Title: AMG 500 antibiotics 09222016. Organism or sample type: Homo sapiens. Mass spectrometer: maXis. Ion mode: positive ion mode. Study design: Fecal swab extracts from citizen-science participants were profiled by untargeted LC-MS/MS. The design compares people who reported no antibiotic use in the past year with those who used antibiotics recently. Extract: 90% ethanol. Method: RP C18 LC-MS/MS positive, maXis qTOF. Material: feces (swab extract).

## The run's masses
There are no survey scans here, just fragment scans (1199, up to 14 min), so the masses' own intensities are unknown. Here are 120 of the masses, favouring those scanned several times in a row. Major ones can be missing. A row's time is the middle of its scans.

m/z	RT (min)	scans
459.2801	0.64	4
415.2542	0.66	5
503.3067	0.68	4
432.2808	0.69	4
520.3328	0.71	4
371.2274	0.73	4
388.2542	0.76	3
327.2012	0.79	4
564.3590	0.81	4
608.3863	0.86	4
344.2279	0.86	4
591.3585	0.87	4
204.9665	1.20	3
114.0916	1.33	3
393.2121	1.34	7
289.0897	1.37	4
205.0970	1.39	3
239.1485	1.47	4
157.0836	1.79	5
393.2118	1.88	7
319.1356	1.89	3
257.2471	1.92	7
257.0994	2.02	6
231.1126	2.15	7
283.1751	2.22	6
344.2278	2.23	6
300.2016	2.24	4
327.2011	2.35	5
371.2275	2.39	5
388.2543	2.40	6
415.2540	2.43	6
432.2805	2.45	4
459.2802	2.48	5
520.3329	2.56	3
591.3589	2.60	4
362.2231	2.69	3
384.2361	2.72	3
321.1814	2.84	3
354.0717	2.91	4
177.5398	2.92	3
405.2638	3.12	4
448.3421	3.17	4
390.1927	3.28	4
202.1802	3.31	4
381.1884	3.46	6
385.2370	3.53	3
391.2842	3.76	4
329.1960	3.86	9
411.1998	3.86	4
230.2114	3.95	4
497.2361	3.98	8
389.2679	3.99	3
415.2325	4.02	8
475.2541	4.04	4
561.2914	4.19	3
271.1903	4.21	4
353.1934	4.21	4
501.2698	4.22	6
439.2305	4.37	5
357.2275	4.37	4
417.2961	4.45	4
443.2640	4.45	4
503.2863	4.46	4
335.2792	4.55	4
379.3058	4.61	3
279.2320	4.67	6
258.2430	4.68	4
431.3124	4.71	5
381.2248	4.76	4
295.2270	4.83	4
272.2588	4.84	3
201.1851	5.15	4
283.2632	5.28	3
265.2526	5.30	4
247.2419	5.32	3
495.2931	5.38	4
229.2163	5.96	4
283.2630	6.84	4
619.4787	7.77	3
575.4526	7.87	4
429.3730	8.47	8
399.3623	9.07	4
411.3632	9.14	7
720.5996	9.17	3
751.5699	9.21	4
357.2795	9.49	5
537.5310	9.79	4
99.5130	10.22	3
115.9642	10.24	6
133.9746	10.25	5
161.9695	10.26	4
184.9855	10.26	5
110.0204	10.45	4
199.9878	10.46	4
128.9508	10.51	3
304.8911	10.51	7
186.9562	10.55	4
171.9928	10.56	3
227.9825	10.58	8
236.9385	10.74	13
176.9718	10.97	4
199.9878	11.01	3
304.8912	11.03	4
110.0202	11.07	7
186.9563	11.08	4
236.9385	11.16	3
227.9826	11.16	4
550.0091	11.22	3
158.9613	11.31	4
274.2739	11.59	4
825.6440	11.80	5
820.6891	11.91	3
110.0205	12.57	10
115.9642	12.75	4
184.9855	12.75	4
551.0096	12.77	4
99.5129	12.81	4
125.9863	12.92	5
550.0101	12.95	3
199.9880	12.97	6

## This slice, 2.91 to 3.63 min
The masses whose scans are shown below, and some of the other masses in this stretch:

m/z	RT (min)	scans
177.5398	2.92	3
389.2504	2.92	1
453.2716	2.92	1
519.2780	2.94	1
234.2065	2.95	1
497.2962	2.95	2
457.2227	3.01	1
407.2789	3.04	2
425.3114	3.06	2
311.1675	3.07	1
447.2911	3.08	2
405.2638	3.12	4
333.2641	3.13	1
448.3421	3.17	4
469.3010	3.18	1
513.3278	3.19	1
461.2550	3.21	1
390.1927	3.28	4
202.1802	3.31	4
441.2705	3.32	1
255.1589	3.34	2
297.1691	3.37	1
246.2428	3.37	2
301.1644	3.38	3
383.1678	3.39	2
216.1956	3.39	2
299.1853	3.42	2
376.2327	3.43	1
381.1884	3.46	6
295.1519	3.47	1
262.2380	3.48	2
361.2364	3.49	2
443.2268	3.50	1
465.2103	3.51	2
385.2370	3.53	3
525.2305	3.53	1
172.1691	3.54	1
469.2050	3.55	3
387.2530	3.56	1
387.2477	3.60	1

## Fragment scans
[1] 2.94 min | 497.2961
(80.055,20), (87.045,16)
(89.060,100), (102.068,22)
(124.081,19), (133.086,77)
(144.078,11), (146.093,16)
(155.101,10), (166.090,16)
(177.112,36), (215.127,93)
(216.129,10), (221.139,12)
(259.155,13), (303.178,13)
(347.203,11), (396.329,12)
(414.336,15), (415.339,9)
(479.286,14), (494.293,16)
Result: Likely formula C23H44O11 ([M+H]+, ion C23H45O11+). This scan alone may not settle the call. Confidence 0.77.
Peaks:
  479.286: C23H43O10+ (loss of H2O)
  259.155: C13H23O5+
  221.139: C10H21O5+
  215.127: C11H19O4+
  177.112: C8H17O4+
  133.086: C6H13O3+
  89.060: C4H9O2+
  87.045: C4H7O2+

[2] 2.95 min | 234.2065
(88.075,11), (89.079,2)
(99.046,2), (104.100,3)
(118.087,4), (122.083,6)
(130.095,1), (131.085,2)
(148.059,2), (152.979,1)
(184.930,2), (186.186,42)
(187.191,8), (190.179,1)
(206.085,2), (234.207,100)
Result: Likely formula C12H27NO3 ([M+H]+, ion C12H28NO3+). This scan alone may not settle the call. Confidence 0.78.
Peaks:
  234.207: C12H28NO3+ precursor
  186.186: C11H24NO+ (loss of CH4O2)

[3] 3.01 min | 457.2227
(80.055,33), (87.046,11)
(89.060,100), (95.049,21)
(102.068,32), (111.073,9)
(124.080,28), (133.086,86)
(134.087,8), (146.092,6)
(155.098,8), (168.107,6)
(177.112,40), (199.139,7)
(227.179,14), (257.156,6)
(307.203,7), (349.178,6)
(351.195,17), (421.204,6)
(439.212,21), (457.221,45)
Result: Ion formula probably C26H33O7+. Confidence 0.55.
Peaks:
  457.221: C26H33O7+ precursor
  439.212: C26H31O6+ (loss of H2O)
  351.195: C23H27O3+ (loss of C3H6O4)
  227.179: C17H23+
  95.049: C6H7O+

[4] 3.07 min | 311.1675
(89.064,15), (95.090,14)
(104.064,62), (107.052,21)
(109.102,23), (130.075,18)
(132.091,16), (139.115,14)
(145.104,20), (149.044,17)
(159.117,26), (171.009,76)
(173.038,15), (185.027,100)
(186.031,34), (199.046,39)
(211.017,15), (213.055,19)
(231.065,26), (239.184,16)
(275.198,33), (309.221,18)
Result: Fragments with one fitting formula: 159.117 C12H15+.

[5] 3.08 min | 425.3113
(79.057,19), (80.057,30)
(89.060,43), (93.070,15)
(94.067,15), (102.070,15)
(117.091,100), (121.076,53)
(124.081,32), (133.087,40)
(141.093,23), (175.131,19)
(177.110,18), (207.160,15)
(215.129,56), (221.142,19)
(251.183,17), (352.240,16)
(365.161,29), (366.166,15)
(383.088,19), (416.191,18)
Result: Ion formula probably C21H45O8+. This scan alone may not settle the call. Much of the strong signal is not assigned to this ion.

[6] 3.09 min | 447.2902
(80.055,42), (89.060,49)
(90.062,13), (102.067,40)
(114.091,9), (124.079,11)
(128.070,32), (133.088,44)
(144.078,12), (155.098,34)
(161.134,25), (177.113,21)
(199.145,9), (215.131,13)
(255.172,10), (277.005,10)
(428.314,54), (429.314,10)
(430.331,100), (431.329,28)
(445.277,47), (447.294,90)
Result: Fragments with one fitting formula: 128.070 C6H10NO2+, 89.060 C4H9O2+.

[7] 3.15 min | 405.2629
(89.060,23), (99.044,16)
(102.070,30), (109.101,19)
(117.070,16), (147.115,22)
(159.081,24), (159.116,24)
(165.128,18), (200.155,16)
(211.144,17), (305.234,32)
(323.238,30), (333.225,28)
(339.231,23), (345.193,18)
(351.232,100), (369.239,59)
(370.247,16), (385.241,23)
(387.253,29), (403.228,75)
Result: Likely formula C24H36O5 ([M+H]+, ion C24H37O5+).

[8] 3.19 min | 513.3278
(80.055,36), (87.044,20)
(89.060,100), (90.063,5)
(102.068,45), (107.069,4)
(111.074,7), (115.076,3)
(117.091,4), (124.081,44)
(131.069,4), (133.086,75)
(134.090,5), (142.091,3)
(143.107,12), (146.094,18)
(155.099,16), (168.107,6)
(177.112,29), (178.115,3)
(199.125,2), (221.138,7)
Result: Ion formula probably C24H49O11+. Confidence 0.81.
Peaks:
  221.138: C10H21O5+
  177.112: C8H17O4+
  143.107: C8H15O2+
  133.086: C6H13O3+
  131.069: C6H11O3+
  117.091: C6H13O2+
  89.060: C4H9O2+
  87.044: C4H7O2+

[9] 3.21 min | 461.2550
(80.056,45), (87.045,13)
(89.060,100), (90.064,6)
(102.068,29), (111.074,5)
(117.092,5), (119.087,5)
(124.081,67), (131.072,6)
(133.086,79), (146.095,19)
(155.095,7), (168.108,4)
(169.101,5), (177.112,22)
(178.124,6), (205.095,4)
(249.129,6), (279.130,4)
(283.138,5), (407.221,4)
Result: Ion formula probably C26H37O7+. This scan alone may not settle the call. Confidence 0.60.
Peaks:
  407.221: C26H31O4+ (loss of 3 H2O)
  169.101: C13H13+
  117.092: C6H13O2+
  87.045: C4H7O2+

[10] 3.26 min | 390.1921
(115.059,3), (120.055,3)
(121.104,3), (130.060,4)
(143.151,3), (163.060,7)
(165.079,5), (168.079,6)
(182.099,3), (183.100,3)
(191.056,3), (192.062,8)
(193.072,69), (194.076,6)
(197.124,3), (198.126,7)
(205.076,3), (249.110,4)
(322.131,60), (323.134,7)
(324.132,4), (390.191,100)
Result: Tentatively Roquefortine C, C=CC(C)(C)C12CC3C(O)=NC(=Cc4cnc[nH]4)C(=O)N3C1Nc1ccccc12 or a related isomer (C22H23N5O2, [M+H]+). This scan alone may not settle the call. Confidence 0.53.
Peaks:
  390.191: C22H24N5O2+ precursor
  322.131: C17H16N5O2+ (loss of C5H8)
  205.076: C14H9N2+ (loss of C8H15N3O2)
  193.072: C8H9N4O2+ (loss of C14H15N)
  120.055: C6H6N3+
Candidates for C22H23N5O2 [M+H]+, with the chance of each:
  0.38 Roquefortine C, C=CC(C)(C)C12CC3C(O)=NC(=Cc4cnc[nH]4)C(=O)N3C1Nc1ccccc12
  0.03 C=CC(C)(C)C12CC3C(=O)NC(=CC4C=NC=N4)C(=O)N3C1Nc1ccccc12
  0.59 none of these

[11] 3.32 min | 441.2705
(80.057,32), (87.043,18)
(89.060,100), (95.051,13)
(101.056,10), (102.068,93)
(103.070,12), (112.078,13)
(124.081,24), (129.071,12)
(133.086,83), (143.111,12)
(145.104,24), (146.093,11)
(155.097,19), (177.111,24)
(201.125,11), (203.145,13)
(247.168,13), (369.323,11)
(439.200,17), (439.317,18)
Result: Fragments with one fitting formula: 133.086 C6H13O3+, 89.060 C4H9O2+.

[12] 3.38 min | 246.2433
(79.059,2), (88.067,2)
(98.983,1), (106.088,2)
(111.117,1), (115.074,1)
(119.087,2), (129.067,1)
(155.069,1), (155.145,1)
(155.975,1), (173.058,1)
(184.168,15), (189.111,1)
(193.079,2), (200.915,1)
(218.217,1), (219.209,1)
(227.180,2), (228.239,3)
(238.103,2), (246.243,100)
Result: Ion formula probably C14H32NO2+. This scan alone may not settle the call.

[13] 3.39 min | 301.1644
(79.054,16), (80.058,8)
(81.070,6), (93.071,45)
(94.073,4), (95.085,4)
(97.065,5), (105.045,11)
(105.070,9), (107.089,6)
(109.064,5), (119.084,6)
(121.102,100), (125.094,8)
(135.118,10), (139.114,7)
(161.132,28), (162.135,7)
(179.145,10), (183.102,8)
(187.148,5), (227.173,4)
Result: Ion formula probably C15H25O6+. This scan alone may not settle the call. Confidence 0.90.
Peaks:
  187.148: C14H19+
  183.102: C10H15O3+ (loss of C5H10O3)
  161.132: C12H17+ (loss of C3H8O6)
  121.102: C9H13+ (loss of C6H12O6)
  109.064: C7H9O+ (loss of C8H16O5)
  105.070: C8H9+ (loss of C7H16O6)
  97.065: C6H9O+
  95.085: C7H11+
  81.070: C6H9+
  79.054: C6H7+

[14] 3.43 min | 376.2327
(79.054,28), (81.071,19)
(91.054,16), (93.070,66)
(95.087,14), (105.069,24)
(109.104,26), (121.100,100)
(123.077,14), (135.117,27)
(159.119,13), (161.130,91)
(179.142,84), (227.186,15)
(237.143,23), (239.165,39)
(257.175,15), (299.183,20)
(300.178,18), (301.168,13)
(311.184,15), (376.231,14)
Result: Ion formula probably C18H34NO7+. This scan alone may not settle the call.

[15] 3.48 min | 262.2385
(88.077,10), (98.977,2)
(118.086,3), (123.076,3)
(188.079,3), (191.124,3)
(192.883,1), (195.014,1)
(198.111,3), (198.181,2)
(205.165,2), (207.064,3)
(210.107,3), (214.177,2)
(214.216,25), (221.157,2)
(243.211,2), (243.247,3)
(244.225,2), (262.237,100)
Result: The ion is C14H32NO3+. This scan alone may not settle the call. Confidence 0.91.
Peaks:
  262.237: C14H32NO3+ precursor
  214.216: C13H28NO+ (loss of CH4O2)
  118.086: C5H12NO2+ (loss of C9H20O)
  88.077: C4H10NO+ (loss of C10H22O2)

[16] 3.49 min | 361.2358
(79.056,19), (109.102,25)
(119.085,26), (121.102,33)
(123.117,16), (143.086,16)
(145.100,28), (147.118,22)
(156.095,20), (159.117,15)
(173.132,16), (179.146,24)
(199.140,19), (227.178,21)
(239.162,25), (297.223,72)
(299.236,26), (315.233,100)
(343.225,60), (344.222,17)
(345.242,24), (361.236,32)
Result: Ion formula probably C22H33O4+. This scan alone may not settle the call.

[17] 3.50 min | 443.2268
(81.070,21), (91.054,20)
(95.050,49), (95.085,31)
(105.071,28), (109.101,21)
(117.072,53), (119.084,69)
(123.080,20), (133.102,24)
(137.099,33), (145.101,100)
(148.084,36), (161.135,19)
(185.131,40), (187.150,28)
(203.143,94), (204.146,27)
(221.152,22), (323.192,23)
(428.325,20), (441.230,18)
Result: Ion formula probably C22H35O9+. Much of the strong signal is not assigned to this ion.

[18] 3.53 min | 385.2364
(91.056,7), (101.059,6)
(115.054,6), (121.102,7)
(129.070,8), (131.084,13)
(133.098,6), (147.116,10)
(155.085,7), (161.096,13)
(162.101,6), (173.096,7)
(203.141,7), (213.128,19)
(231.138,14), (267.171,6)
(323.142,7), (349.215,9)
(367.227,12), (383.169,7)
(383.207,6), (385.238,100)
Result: The ion is C24H33O4+. This scan alone may not settle the call.

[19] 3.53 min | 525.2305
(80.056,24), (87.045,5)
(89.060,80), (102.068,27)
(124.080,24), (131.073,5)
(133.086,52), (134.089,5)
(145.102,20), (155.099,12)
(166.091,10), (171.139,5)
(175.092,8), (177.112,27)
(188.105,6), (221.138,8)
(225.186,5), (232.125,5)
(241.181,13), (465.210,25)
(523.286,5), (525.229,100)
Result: Ion formula probably C24H38NaO11+. This scan alone may not settle the call. Confidence 0.79.
Peaks:
  525.229: C24H38NaO11+ precursor
  465.210: C22H34NaO9+ (loss of C2H4O2)
  241.181: C14H25O3+
  225.186: C14H25O2+
  221.138: C10H21O5+
  177.112: C8H17O4+
  145.102: C11H13+
  133.086: C6H13O3+
  89.060: C4H9O2+
  87.045: C4H7O2+

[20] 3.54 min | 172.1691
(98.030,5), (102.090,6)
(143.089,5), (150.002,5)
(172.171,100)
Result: Ion formula probably C10H22NO+. This scan alone may not settle the call.

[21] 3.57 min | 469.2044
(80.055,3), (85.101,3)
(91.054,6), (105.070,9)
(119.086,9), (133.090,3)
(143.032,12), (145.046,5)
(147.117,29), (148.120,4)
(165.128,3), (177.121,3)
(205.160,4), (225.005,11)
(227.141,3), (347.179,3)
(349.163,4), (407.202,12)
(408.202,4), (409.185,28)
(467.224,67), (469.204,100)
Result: The ion is C21H34NaO10+. This scan alone may not settle the call.

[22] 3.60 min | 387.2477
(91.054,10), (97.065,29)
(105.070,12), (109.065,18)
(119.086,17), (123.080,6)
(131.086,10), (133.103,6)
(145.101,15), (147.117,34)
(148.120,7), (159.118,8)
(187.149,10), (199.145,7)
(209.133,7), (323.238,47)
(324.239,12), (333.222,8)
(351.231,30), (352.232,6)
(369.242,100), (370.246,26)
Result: Fragments with one fitting formula: 147.117 C11H15+, 145.101 C11H13+, 131.086 C10H11+, 123.080 C8H11O+, 119.086 C9H11+, 109.065 C7H9O+, 105.070 C8H9+, 97.065 C6H9O+, 91.054 C7H7+.

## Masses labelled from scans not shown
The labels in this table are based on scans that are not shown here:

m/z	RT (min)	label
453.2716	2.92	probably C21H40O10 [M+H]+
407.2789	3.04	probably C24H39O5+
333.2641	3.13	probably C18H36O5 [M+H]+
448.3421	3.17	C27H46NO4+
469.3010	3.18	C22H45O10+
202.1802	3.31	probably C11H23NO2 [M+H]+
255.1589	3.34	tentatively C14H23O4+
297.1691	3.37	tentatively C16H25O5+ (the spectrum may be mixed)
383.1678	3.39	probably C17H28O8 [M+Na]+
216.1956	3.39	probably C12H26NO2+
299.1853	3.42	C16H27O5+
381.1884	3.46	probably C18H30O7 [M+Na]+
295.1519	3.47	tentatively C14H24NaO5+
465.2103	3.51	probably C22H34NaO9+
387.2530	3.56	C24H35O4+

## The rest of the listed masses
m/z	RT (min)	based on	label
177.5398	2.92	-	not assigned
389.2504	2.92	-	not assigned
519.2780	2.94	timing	probably [M+Na]+ of the molecule that gives 497.2962 (C23H44O11)
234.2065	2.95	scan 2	probably C12H27NO3 [M+H]+
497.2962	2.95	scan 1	probably C23H44O11 [M+H]+
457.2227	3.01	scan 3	tentatively C26H33O7+
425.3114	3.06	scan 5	tentatively C21H45O8+ (the spectrum may be mixed)
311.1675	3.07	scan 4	not assigned
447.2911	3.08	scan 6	not assigned
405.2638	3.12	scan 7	probably C24H36O5 [M+H]+
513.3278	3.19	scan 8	tentatively C24H49O11+
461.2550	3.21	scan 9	tentatively C26H37O7+
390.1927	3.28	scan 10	tentatively Roquefortine C or an isomer, C22H23N5O2 [M+H]+
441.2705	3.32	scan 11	not assigned
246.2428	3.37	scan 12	tentatively C14H32NO2+
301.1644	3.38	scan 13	tentatively C15H25O6+
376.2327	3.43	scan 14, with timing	probably [M+NH4]+ of the molecule that gives 381.1884 (C18H30O7)
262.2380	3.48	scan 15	probably C14H32NO3+
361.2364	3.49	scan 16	tentatively C22H33O4+
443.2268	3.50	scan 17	tentatively C22H35O9+ (the spectrum may be mixed)
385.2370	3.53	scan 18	probably C24H33O4+
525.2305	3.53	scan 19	tentatively C24H38NaO11+
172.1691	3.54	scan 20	tentatively C10H22NO+
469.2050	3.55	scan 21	probably C21H34NaO10+
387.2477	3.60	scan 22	not assigned

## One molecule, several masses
- At 2.95 min, 2 masses probably come from one molecule, C23H44O11: 497.2962 [M+H]+ and 519.2780 [M+Na]+.
- At 3.46 min, 2 masses probably come from one molecule, C18H30O7: 381.1884 [M+Na]+ and 376.2327 [M+NH4]+.